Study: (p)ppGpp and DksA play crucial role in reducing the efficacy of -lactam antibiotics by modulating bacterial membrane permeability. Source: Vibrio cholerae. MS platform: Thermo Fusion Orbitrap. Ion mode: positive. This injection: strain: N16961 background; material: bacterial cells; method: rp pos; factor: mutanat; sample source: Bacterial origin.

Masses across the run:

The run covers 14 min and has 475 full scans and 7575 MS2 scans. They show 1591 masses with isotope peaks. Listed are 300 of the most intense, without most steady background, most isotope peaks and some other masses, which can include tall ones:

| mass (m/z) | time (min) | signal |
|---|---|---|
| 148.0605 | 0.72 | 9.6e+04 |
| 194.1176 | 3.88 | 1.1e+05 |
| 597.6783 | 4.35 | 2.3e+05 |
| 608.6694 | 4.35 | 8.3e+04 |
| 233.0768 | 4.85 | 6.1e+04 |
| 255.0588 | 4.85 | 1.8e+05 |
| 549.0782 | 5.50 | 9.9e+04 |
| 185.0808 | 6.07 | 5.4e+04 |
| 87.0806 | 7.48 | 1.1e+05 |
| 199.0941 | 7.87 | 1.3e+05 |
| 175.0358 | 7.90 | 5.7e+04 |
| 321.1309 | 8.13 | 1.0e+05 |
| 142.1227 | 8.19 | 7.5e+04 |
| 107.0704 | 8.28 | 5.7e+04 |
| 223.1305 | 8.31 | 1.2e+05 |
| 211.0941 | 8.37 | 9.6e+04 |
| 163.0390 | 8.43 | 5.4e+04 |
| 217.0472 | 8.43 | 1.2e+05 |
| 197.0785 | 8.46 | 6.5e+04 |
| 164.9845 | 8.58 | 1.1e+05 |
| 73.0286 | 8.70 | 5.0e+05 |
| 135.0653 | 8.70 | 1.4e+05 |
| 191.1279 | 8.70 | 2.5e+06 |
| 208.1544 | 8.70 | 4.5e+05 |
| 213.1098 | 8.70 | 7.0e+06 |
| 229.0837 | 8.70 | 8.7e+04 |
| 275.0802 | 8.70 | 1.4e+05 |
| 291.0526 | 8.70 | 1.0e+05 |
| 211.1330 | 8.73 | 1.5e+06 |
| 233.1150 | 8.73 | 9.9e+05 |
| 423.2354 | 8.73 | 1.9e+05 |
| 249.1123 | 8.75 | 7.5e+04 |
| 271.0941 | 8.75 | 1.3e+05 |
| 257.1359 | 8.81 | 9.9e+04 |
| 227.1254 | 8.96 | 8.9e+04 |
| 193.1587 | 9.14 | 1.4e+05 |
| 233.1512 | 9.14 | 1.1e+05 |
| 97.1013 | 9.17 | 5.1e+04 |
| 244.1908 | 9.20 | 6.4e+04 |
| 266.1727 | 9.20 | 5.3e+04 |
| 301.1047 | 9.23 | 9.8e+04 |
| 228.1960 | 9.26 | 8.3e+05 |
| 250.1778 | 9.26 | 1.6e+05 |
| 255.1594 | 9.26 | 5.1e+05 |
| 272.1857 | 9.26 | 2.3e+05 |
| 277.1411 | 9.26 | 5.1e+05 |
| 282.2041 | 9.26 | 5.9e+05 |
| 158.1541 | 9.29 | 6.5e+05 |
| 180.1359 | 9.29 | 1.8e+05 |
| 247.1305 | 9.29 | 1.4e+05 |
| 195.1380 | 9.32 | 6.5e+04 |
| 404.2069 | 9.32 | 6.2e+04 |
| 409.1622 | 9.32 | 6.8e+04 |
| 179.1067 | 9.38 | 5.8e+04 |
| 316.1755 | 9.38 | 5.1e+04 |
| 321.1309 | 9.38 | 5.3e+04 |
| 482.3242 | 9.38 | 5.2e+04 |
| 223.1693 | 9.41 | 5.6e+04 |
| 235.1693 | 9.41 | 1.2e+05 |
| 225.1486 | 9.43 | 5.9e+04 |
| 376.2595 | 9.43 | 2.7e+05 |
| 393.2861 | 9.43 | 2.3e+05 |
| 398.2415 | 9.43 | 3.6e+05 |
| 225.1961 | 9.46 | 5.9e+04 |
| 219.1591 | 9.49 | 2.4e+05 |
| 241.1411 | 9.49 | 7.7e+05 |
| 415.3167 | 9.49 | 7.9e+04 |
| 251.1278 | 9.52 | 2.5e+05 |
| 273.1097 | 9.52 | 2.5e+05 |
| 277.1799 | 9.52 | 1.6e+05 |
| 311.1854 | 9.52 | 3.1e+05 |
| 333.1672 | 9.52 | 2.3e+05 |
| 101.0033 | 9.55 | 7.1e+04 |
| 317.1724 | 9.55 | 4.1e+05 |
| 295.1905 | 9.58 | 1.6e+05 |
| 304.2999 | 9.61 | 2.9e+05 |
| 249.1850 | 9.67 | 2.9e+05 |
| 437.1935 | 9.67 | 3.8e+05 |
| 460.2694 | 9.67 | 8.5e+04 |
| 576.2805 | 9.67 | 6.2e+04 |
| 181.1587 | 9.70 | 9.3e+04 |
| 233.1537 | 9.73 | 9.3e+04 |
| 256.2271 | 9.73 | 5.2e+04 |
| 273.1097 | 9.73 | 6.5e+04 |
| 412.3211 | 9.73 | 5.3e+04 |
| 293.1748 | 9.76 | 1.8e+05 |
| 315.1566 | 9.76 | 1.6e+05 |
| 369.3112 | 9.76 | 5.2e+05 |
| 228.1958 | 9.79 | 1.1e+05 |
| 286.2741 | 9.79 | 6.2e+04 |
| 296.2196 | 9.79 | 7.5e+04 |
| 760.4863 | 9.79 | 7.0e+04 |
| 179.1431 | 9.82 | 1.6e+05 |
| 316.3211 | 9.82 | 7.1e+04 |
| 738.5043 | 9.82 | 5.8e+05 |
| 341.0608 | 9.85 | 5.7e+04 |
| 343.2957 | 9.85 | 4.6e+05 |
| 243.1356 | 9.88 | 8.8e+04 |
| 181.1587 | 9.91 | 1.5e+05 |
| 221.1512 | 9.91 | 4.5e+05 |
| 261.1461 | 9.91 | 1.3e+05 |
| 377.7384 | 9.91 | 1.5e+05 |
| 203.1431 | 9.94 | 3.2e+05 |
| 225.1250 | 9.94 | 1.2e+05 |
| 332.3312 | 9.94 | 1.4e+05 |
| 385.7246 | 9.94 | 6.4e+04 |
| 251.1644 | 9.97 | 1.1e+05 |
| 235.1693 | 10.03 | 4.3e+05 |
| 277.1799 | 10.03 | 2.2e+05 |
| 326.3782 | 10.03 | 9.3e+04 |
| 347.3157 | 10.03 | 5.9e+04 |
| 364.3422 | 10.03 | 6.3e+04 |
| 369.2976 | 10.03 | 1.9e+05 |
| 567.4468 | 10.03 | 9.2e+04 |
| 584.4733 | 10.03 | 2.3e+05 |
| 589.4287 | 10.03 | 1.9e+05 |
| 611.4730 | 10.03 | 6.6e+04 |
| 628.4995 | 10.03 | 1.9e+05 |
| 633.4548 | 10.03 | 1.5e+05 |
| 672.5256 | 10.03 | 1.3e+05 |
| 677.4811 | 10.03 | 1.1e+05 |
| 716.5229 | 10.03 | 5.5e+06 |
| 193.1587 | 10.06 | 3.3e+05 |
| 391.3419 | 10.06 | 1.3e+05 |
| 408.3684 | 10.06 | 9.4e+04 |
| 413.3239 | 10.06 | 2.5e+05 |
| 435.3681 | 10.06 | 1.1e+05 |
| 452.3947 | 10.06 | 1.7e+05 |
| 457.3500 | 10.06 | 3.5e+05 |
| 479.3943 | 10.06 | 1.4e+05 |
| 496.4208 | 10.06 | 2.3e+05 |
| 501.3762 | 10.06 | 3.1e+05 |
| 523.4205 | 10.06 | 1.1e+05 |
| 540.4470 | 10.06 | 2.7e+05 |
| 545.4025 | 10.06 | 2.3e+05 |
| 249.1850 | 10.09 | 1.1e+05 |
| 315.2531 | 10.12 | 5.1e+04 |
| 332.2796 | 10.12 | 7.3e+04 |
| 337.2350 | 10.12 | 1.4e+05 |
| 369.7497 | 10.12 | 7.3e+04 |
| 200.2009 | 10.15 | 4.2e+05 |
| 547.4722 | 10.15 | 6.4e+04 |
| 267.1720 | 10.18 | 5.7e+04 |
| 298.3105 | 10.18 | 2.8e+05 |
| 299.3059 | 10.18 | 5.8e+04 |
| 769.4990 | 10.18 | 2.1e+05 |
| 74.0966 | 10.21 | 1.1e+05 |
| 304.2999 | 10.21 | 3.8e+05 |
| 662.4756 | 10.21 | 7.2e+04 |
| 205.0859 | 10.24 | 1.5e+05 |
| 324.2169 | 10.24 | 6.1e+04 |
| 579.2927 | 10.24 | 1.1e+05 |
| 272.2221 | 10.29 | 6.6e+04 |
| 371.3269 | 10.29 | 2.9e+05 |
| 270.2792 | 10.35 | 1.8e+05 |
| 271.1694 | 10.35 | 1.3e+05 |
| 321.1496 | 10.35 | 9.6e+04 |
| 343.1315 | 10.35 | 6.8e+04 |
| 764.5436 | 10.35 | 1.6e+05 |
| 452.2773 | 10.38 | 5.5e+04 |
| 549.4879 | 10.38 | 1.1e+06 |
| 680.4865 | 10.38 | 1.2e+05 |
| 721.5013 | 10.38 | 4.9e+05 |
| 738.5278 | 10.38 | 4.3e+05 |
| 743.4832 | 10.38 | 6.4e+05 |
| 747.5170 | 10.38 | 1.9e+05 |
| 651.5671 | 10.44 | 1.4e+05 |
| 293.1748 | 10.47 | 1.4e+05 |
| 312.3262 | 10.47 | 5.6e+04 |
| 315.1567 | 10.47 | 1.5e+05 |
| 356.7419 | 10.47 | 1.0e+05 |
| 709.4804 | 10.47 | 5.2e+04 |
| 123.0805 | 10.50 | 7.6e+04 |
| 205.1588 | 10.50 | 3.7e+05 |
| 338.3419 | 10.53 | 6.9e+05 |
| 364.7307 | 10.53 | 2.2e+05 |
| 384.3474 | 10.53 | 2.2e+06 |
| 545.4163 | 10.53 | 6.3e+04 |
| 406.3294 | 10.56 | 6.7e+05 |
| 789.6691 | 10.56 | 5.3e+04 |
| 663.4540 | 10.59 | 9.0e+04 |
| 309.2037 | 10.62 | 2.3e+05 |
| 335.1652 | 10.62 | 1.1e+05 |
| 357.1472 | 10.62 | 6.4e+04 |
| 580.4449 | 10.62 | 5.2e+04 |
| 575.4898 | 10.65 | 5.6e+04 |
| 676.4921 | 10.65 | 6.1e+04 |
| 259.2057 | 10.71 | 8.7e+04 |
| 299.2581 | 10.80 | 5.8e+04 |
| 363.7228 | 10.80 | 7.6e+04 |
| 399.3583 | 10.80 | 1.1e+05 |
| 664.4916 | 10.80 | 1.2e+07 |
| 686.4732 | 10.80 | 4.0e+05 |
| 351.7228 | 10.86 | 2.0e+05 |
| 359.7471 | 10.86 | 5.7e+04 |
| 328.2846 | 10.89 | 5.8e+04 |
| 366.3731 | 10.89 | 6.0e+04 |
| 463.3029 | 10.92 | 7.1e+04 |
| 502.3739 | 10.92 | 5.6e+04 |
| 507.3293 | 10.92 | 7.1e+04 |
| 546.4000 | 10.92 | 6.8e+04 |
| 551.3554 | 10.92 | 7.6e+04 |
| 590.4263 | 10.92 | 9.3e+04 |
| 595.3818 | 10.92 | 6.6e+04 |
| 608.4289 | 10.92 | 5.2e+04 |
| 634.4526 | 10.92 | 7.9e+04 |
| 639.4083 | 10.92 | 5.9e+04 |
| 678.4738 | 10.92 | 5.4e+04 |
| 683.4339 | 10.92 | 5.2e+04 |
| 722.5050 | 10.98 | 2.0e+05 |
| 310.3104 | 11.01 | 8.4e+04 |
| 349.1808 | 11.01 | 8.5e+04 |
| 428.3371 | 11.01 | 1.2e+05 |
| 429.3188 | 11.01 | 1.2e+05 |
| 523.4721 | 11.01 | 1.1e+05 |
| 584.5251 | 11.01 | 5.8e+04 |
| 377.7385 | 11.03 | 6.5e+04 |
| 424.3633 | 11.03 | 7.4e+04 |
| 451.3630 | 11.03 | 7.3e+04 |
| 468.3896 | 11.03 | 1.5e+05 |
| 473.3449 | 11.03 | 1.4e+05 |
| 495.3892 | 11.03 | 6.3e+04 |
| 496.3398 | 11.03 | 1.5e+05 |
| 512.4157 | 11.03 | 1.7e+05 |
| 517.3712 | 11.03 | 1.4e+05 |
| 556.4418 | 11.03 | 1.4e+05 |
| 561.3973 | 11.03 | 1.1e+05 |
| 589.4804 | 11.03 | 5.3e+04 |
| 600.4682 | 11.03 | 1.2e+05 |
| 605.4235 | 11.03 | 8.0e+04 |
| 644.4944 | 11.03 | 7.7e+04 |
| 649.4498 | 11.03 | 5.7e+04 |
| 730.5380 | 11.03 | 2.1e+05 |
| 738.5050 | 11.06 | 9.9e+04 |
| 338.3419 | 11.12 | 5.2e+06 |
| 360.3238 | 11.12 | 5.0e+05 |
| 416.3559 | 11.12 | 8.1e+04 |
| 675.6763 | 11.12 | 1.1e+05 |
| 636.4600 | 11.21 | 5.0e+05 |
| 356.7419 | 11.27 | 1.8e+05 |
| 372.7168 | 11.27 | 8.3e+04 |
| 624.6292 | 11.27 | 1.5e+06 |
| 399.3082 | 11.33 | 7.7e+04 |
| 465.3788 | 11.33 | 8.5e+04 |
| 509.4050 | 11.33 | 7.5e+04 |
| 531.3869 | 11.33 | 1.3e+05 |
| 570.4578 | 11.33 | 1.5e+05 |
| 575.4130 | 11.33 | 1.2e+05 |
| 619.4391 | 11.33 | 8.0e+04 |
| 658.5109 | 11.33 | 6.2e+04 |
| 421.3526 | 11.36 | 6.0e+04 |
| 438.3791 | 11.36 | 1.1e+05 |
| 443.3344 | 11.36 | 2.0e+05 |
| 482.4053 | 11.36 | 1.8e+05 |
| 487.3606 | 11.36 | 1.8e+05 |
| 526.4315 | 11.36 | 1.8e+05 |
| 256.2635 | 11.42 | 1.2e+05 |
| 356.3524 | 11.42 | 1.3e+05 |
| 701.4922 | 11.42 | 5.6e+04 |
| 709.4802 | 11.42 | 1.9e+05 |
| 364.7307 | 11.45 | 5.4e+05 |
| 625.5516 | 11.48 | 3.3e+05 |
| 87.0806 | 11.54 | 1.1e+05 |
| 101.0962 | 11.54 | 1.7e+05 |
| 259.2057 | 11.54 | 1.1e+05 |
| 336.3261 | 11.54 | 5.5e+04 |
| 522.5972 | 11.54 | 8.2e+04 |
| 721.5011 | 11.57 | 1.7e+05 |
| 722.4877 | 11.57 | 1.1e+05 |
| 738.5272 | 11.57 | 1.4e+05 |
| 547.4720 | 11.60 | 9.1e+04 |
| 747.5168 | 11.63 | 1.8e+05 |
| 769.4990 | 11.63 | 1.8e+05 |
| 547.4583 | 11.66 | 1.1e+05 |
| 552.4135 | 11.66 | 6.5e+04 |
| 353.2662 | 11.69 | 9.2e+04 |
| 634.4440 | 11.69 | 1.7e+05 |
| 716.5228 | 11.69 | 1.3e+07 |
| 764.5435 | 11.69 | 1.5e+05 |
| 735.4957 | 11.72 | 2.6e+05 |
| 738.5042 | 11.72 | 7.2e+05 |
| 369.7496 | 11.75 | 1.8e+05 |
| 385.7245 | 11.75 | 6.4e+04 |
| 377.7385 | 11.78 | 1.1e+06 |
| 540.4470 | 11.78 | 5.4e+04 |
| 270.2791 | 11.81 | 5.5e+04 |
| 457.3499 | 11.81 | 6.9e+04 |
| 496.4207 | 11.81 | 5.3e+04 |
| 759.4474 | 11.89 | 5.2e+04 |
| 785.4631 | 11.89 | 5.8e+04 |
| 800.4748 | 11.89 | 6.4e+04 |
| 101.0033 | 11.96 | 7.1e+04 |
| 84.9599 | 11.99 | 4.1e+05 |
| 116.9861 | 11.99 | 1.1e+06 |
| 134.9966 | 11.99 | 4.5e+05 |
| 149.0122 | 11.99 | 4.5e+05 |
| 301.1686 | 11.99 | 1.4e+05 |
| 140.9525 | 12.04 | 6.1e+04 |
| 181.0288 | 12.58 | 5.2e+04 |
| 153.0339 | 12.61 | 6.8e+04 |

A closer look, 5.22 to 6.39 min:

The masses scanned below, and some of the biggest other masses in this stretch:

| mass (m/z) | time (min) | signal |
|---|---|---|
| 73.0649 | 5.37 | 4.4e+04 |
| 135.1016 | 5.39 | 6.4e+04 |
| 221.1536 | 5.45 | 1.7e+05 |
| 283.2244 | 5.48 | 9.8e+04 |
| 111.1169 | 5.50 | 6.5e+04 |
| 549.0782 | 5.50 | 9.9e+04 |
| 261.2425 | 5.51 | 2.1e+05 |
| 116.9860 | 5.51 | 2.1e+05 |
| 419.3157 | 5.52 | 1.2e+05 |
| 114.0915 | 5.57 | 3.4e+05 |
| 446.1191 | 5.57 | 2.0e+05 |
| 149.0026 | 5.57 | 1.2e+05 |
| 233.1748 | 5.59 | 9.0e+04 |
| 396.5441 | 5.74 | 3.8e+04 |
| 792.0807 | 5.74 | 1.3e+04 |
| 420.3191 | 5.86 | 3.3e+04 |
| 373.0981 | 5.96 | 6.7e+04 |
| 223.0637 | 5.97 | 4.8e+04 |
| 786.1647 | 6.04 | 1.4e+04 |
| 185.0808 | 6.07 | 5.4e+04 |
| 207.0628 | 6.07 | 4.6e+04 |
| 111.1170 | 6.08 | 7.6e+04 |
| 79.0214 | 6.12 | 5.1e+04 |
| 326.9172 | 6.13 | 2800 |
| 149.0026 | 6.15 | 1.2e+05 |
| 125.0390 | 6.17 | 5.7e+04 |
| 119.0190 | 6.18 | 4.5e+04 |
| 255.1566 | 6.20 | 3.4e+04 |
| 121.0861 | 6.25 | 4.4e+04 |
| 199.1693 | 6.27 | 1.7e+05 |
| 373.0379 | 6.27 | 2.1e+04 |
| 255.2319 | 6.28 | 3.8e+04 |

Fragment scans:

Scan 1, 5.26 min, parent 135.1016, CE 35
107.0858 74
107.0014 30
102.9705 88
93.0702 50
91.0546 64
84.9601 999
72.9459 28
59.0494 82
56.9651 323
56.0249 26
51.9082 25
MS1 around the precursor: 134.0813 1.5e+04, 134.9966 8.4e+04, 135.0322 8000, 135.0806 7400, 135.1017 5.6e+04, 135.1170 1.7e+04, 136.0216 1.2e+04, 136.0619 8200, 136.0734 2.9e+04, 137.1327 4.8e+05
Ion formula probably C6H15O3+. Some main peaks are unassigned, so the spectrum may be mixed. The spectrum may be mixed.

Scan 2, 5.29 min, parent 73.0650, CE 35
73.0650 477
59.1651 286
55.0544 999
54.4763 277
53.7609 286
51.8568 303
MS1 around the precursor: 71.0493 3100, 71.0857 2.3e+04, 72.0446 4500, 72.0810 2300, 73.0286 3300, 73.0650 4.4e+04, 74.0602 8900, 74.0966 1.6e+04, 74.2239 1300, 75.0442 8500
Composition C4H9O+; not identified further. A better scan would help confirm this.

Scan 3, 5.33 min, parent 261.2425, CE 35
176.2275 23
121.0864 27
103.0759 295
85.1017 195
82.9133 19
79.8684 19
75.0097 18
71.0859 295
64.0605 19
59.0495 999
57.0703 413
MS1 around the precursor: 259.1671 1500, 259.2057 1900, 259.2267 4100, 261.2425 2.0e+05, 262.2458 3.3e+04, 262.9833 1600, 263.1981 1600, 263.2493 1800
C15H33O3+; most likely C15H32O3 as [M+H]+. No structure assigned. Class: Organooxygen compounds.
Peak formulas, by exact mass: m/z 103.0759 C5H11O2+; m/z 85.1017 C6H13+; m/z 71.0859 C5H11+; m/z 59.0495 C3H7O+; m/z 57.0703 C4H9+
Candidates for C15H32O3 [M+H]+, with the chance of each: 1-[2-(2-methoxyethoxy)ethoxy]decane, CCCCCCCCCCOCCOCCOC, p=0.45; something else, p=0.55

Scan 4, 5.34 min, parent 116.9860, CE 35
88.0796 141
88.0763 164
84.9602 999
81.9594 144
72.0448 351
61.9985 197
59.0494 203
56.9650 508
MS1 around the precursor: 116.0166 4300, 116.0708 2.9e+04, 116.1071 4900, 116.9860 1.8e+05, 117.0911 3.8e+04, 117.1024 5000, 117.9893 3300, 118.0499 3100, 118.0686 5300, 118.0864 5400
Likely inorganic or metal-containing ion. A better scan would help confirm this.

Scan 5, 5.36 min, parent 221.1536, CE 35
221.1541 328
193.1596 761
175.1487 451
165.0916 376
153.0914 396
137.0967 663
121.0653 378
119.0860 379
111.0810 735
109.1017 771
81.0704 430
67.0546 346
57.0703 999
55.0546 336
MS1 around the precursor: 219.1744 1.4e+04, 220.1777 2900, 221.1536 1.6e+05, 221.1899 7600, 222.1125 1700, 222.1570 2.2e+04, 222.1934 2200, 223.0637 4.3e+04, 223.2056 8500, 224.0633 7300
Composition C14H21O2+; not identified further.
Peak formulas, by exact mass: m/z 221.1541 precursor; m/z 193.1596 C13H21O+; m/z 175.1487 C13H19+; m/z 165.0916 C10H13O2+; m/z 153.0914 C9H13O2+; m/z 137.0967 C9H13O+; m/z 121.0653 C8H9O+; m/z 119.0860 C9H11+; m/z 111.0810 C7H11O+; m/z 109.1017 C8H13+; m/z 81.0704 C6H9+; m/z 67.0546 C5H7+; m/z 57.0703 C4H9+; m/z 55.0546 C4H7+

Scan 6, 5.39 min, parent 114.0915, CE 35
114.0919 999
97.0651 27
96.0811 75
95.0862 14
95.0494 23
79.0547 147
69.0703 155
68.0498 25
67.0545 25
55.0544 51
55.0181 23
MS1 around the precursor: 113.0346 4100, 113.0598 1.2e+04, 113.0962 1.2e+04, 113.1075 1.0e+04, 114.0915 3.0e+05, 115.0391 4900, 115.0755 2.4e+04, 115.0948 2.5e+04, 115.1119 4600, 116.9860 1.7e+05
Composition C6H12NO+; not identified further.
Peak formulas, by exact mass: m/z 114.0919 precursor; m/z 97.0651 C6H9O+; m/z 96.0811 C6H10N+; m/z 79.0547 C6H7+; m/z 69.0703 C5H9+; m/z 68.0498 C4H6N+; m/z 67.0545 C5H7+; m/z 55.0544 C4H7+; m/z 55.0181 C3H3O+

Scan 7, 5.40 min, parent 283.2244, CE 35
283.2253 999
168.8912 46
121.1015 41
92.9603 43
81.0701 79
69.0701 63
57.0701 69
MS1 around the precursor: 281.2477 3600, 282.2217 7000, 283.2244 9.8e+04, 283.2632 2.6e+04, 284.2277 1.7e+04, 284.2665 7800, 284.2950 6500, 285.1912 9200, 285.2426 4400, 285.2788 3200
C15H32NaO3+; most likely C15H32O3 as [M+Na]+. No structure assigned. Class: Organooxygen compounds. This ion alone may not settle the call.
Peak formulas, by exact mass: m/z 283.2253 precursor; m/z 121.1015 C9H13+; m/z 81.0701 C6H9+; m/z 69.0701 C5H9+; m/z 57.0701 C4H9+

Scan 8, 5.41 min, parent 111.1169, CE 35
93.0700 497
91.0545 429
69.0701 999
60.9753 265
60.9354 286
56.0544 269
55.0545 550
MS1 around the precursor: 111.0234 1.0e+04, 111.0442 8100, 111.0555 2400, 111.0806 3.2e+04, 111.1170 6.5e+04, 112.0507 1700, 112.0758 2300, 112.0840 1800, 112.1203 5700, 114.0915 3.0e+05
Composition C8H15+; not identified further.

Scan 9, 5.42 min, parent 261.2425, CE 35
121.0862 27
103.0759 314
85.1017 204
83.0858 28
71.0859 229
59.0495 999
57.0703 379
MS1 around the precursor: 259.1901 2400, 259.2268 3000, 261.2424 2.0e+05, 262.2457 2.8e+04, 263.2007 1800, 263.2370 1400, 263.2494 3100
C15H33O3+; most likely C15H32O3 as [M+H]+. No structure assigned. Class: Organooxygen compounds.
Peak formulas, by exact mass: m/z 103.0759 C5H11O2+; m/z 85.1017 C6H13+; m/z 71.0859 C5H11+; m/z 59.0495 C3H7O+; m/z 57.0703 C4H9+
Candidates for C15H32O3 [M+H]+, with the chance of each: 1-[2-(2-methoxyethoxy)ethoxy]decane, CCCCCCCCCCOCCOCCOC, p=0.45; something else, p=0.55

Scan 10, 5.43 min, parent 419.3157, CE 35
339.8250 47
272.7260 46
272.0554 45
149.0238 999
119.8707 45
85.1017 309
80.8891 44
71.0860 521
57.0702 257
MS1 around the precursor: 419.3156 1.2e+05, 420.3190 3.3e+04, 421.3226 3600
C26H43O4+ fits the precursor's mass; [M+H]+ of C26H42O4. Structure not assigned.
Peak formulas, by exact mass: m/z 149.0238 C8H5O3+; m/z 85.1017 C6H13+; m/z 71.0860 C5H11+; m/z 57.0702 C4H9+

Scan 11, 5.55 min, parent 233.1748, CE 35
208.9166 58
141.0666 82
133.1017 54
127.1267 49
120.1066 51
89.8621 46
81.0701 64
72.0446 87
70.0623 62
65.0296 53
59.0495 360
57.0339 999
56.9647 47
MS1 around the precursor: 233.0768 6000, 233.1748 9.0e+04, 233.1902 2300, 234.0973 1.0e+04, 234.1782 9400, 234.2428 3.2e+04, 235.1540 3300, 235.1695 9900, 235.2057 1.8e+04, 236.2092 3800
Ion formula probably C12H25O4+. A better scan would help confirm this.
Peak formulas, by exact mass: m/z 133.1017 C10H13+; m/z 81.0701 C6H9+; m/z 59.0495 C3H7O+; m/z 57.0339 C3H5O+

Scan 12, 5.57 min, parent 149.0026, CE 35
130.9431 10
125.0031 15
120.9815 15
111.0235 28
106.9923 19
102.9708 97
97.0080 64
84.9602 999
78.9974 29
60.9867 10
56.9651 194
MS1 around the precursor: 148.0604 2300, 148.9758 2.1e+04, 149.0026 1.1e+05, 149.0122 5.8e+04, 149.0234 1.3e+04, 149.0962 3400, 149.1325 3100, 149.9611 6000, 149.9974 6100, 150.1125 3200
Likely calcium adduct ion: CaC5H5N2O+.

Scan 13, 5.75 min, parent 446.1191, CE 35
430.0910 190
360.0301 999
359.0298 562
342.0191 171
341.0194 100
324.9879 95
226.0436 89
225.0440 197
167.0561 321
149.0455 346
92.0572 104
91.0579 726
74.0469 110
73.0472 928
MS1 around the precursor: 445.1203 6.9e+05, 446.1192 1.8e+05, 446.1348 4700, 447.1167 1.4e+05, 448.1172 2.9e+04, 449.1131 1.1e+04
Likely siloxane background ion.

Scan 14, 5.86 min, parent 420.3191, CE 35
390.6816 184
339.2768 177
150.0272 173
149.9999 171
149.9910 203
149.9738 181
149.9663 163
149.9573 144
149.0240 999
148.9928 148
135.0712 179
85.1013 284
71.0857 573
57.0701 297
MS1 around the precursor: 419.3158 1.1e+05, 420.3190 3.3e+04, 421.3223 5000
Tentatively Diisononyl phthalate, CC(C)CCCCCCOC(=O)c1ccccc1C(=O)OCCCCCCC(C)C or a related isomer (C26H42O4, [M+H]+). Class: Benzene and substituted derivatives. What was isolated is the M+1 isotope of that ion.

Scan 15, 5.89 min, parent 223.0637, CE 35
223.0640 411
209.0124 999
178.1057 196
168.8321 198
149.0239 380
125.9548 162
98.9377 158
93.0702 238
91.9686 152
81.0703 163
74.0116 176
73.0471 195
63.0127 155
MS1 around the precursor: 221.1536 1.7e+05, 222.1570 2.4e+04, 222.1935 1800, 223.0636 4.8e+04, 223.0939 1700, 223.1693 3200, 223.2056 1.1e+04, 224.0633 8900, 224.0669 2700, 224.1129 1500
By mass alone: 93.0702 C7H9+, 81.0703 C6H9+.

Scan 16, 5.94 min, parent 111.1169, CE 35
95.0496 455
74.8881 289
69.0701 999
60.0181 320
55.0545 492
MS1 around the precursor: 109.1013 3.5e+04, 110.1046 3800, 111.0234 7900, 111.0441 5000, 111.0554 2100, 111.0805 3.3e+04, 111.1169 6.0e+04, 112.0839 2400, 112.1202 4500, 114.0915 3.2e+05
Composition C8H15+; not identified further.
Peak formulas, by exact mass: m/z 69.0701 C5H9+; m/z 55.0545 C4H7+

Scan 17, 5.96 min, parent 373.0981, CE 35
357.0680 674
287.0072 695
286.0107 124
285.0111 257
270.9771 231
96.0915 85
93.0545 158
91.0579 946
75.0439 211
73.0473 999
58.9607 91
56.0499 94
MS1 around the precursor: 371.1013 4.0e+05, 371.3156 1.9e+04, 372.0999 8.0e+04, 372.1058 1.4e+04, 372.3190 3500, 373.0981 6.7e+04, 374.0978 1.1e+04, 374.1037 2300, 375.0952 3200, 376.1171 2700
Likely siloxane background ion.

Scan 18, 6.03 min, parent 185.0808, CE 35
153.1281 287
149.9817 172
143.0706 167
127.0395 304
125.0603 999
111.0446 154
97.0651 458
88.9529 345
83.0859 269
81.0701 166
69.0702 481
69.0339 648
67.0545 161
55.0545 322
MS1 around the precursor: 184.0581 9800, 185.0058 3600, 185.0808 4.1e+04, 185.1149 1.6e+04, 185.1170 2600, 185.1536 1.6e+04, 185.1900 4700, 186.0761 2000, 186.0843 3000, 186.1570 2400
Composition C9H13O4+; not identified further.
Peak formulas, by exact mass: m/z 143.0706 C7H11O3+; m/z 127.0395 C6H7O3+; m/z 125.0603 C7H9O2+; m/z 111.0446 C6H7O2+; m/z 97.0651 C6H9O+; m/z 83.0859 C6H11+; m/z 81.0701 C6H9+; m/z 69.0702 C5H9+; m/z 69.0339 C4H5O+; m/z 67.0545 C5H7+; m/z 55.0545 C4H7+

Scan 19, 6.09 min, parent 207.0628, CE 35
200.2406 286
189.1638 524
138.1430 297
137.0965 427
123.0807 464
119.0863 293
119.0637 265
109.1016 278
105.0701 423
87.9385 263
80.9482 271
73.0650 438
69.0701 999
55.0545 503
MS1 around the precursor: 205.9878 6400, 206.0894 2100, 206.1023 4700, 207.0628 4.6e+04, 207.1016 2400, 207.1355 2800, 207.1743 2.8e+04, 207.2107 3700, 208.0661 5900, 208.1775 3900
Composition C9H12NaO4+; not identified further. This ion alone may not settle the call.
Peak formulas, by exact mass: m/z 123.0807 C8H11O+; m/z 105.0701 C8H9+; m/z 73.0650 C4H9O+; m/z 69.0701 C5H9+; m/z 55.0545 C4H7+

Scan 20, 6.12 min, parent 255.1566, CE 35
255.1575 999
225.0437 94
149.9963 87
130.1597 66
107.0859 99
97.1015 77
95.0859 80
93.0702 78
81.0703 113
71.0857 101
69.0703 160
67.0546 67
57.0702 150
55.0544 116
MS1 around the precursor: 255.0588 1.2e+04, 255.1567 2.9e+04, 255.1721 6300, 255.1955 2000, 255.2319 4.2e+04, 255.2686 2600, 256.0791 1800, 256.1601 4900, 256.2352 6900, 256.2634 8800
Composition C12H24NaO4+; not identified further. This ion alone may not settle the call.
Peak formulas, by exact mass: m/z 255.1575 precursor; m/z 107.0859 C8H11+; m/z 97.1015 C7H13+; m/z 95.0859 C7H11+; m/z 93.0702 C7H9+; m/z 81.0703 C6H9+; m/z 71.0857 C5H11+; m/z 69.0703 C5H9+; m/z 67.0546 C5H7+; m/z 57.0702 C4H9+; m/z 55.0544 C4H7+

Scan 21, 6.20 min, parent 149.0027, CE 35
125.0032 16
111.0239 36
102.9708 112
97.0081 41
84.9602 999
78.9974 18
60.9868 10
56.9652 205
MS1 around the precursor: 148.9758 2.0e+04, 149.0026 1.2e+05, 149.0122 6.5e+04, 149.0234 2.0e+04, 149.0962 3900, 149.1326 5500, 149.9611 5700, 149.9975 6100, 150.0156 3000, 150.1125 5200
Likely calcium adduct ion: CaC5H5N2O+. The spectrum may be mixed.

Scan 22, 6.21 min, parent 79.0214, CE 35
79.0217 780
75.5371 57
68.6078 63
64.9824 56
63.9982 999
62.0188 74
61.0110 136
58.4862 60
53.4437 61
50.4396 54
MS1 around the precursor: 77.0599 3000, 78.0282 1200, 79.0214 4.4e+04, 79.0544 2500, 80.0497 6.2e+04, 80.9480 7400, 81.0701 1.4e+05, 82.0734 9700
[M+H]+ of C2H6OS: Dimethyl sulfoxide, C[S+](C)[O-].
Peak formulas, by exact mass: m/z 79.0217 precursor; m/z 61.0110 C2H5S+
Candidates for C2H6OS [M+H]+, with the chance of each: Dimethyl sulfoxide, C[S+](C)[O-], p=0.90; something else, p=0.10

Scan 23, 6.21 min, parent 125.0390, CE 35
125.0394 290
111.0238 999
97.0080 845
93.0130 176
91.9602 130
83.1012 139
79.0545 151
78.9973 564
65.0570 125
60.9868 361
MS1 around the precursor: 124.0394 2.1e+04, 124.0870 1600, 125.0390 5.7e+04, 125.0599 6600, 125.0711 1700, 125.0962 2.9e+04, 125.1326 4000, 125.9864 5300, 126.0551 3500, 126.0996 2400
Likely aluminium adduct ion: AlC2H10O4+.

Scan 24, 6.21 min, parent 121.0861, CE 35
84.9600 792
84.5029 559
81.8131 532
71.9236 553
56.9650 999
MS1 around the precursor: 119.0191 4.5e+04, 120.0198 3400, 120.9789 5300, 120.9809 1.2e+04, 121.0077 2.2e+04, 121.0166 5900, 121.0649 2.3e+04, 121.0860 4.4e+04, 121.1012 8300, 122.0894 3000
Ion formula probably C5H13O3+. Some main peaks are unassigned, so the spectrum may be mixed. The spectrum may be mixed.

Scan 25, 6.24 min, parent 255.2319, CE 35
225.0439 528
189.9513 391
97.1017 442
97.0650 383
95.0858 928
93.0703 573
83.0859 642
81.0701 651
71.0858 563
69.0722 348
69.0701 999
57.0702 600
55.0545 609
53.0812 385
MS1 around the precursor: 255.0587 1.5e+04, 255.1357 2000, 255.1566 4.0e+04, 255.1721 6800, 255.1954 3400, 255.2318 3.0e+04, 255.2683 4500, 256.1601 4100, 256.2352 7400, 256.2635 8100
A weak lead: FA 16:1, C16H30O2, [M+H]+. The spectrum may be mixed.
Peak formulas, by exact mass: m/z 97.1017 C7H13+; m/z 97.0650 C6H9O+; m/z 95.0858 C7H11+; m/z 93.0703 C7H9+; m/z 83.0859 C6H11+; m/z 81.0701 C6H9+; m/z 71.0858 C5H11+; m/z 69.0701 C5H9+; m/z 57.0702 C4H9+; m/z 55.0545 C4H7+

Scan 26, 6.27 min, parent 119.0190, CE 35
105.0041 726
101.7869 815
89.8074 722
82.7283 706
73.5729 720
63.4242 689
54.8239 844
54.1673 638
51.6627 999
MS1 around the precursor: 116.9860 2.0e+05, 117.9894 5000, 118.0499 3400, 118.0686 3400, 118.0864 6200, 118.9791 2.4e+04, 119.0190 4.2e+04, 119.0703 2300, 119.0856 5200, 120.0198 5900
Likely magnesium adduct ion: MgC2H7O4+. A better scan would help confirm this.

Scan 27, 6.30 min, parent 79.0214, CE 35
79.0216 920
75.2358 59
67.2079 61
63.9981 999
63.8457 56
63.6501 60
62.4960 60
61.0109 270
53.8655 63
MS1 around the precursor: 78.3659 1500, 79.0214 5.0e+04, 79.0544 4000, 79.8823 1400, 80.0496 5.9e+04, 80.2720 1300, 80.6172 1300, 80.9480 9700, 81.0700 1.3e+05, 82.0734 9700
[M+H]+ of C2H6OS: Dimethyl sulfoxide, C[S+](C)[O-].
Peak formulas, by exact mass: m/z 79.0216 precursor; m/z 61.0109 C2H5S+
Candidates for C2H6OS [M+H]+, with the chance of each: Dimethyl sulfoxide, C[S+](C)[O-], p=0.90; something else, p=0.10

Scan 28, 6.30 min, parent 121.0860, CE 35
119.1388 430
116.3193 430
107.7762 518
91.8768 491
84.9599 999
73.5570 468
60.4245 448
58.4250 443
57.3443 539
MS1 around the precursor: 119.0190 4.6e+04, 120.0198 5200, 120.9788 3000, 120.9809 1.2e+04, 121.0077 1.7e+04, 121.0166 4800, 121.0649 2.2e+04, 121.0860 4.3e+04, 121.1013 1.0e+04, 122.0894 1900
C5H13O3+; most likely C5H12O3 as [M+H]+. No structure assigned. Some main peaks are unassigned, so the spectrum may be mixed. The spectrum may be mixed.

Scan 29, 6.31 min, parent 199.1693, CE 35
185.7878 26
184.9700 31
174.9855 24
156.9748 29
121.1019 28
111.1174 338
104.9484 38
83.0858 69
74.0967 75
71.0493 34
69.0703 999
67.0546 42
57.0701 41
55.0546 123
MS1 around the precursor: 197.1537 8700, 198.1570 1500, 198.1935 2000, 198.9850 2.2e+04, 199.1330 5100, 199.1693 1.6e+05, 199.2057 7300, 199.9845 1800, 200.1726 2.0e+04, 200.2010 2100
Composition C12H23O2+; not identified further.
Peak formulas, by exact mass: m/z 111.1174 C8H15+; m/z 83.0858 C6H11+; m/z 69.0703 C5H9+; m/z 67.0546 C5H7+; m/z 57.0701 C4H9+; m/z 55.0546 C4H7+

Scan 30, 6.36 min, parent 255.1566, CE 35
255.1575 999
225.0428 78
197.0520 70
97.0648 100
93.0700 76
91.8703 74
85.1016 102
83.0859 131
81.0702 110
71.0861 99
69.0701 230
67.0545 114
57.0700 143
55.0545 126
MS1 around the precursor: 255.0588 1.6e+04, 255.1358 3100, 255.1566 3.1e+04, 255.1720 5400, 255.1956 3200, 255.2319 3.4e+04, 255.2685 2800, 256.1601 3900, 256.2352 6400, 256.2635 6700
Composition C12H24NaO4+; not identified further. This ion alone may not settle the call.
Peak formulas, by exact mass: m/z 255.1575 precursor; m/z 97.0648 C6H9O+; m/z 93.0700 C7H9+; m/z 85.1016 C6H13+; m/z 83.0859 C6H11+; m/z 81.0702 C6H9+; m/z 71.0861 C5H11+; m/z 69.0701 C5H9+; m/z 67.0545 C5H7+; m/z 57.0700 C4H9+; m/z 55.0545 C4H7+

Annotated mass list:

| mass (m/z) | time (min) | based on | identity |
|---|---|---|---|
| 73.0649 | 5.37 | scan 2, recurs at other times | probably C4H9O+ (perhaps background, or a peak's tail) |
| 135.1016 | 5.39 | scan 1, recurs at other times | tentatively C6H15O3+ (the spectrum may be mixed) (perhaps background, or a peak's tail) |
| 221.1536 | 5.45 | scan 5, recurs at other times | C14H21O2+ (perhaps background, or a peak's tail) |
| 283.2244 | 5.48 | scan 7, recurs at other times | probably C15H32O3 [M+Na]+ (perhaps background, or a peak's tail) |
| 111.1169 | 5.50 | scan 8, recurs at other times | probably C8H15+ (perhaps background, or a peak's tail) |
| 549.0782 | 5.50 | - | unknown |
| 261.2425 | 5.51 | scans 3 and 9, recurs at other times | probably C15H32O3 [M+H]+ (perhaps background, or a peak's tail) |
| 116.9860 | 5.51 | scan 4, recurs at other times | probably an inorganic or metal-containing ion (perhaps background, or a peak's tail) |
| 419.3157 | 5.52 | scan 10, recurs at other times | probably C26H42O4 [M+H]+ (perhaps background, or a peak's tail) |
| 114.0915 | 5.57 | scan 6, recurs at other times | C6H12NO+ (perhaps background, or a peak's tail) |
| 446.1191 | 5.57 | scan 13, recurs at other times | probably a siloxane background ion (perhaps background, or a peak's tail) |
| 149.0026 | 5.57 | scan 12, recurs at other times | probably a calcium adduct ion (perhaps background, or a peak's tail) |
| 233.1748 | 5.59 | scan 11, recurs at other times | tentatively C12H25O4+ (perhaps background, or a peak's tail) |
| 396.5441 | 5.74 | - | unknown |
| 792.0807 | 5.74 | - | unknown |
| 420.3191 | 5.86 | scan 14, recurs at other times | perhaps an isotope peak of C26H43O4+ (perhaps background, or a peak's tail) |
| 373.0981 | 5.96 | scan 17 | probably a siloxane background ion |
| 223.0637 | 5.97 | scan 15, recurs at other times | unknown (perhaps background, or a peak's tail) |
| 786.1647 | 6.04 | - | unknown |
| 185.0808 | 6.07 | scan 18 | C9H13O4+ |
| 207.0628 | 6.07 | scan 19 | probably C9H12NaO4+ |
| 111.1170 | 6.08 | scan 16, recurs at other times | C8H15+ (perhaps background, or a peak's tail) |
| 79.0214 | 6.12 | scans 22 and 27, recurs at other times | Dimethyl sulfoxide, C2H6OS [M+H]+, usually a lab contaminant (perhaps background, or a peak's tail) |
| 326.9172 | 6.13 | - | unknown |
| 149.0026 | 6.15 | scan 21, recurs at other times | probably a calcium adduct ion (perhaps background, or a peak's tail) |
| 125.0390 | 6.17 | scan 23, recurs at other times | probably an aluminium adduct ion (perhaps background, or a peak's tail) |
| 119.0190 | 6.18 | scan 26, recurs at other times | probably a magnesium adduct ion (perhaps background, or a peak's tail) |
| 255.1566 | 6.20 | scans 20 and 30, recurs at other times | probably C12H24NaO4+ (perhaps background, or a peak's tail) |
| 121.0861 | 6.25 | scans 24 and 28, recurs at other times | probably C5H12O3 [M+H]+ (the spectrum may be mixed) (perhaps background, or a peak's tail) |
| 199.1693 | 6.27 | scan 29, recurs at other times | C12H23O2+ (perhaps background, or a peak's tail) |
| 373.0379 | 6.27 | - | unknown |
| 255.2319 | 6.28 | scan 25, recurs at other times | tentatively FA 16:1, C16H30O2 [M+H]+ (the spectrum may be mixed) (perhaps background, or a peak's tail) |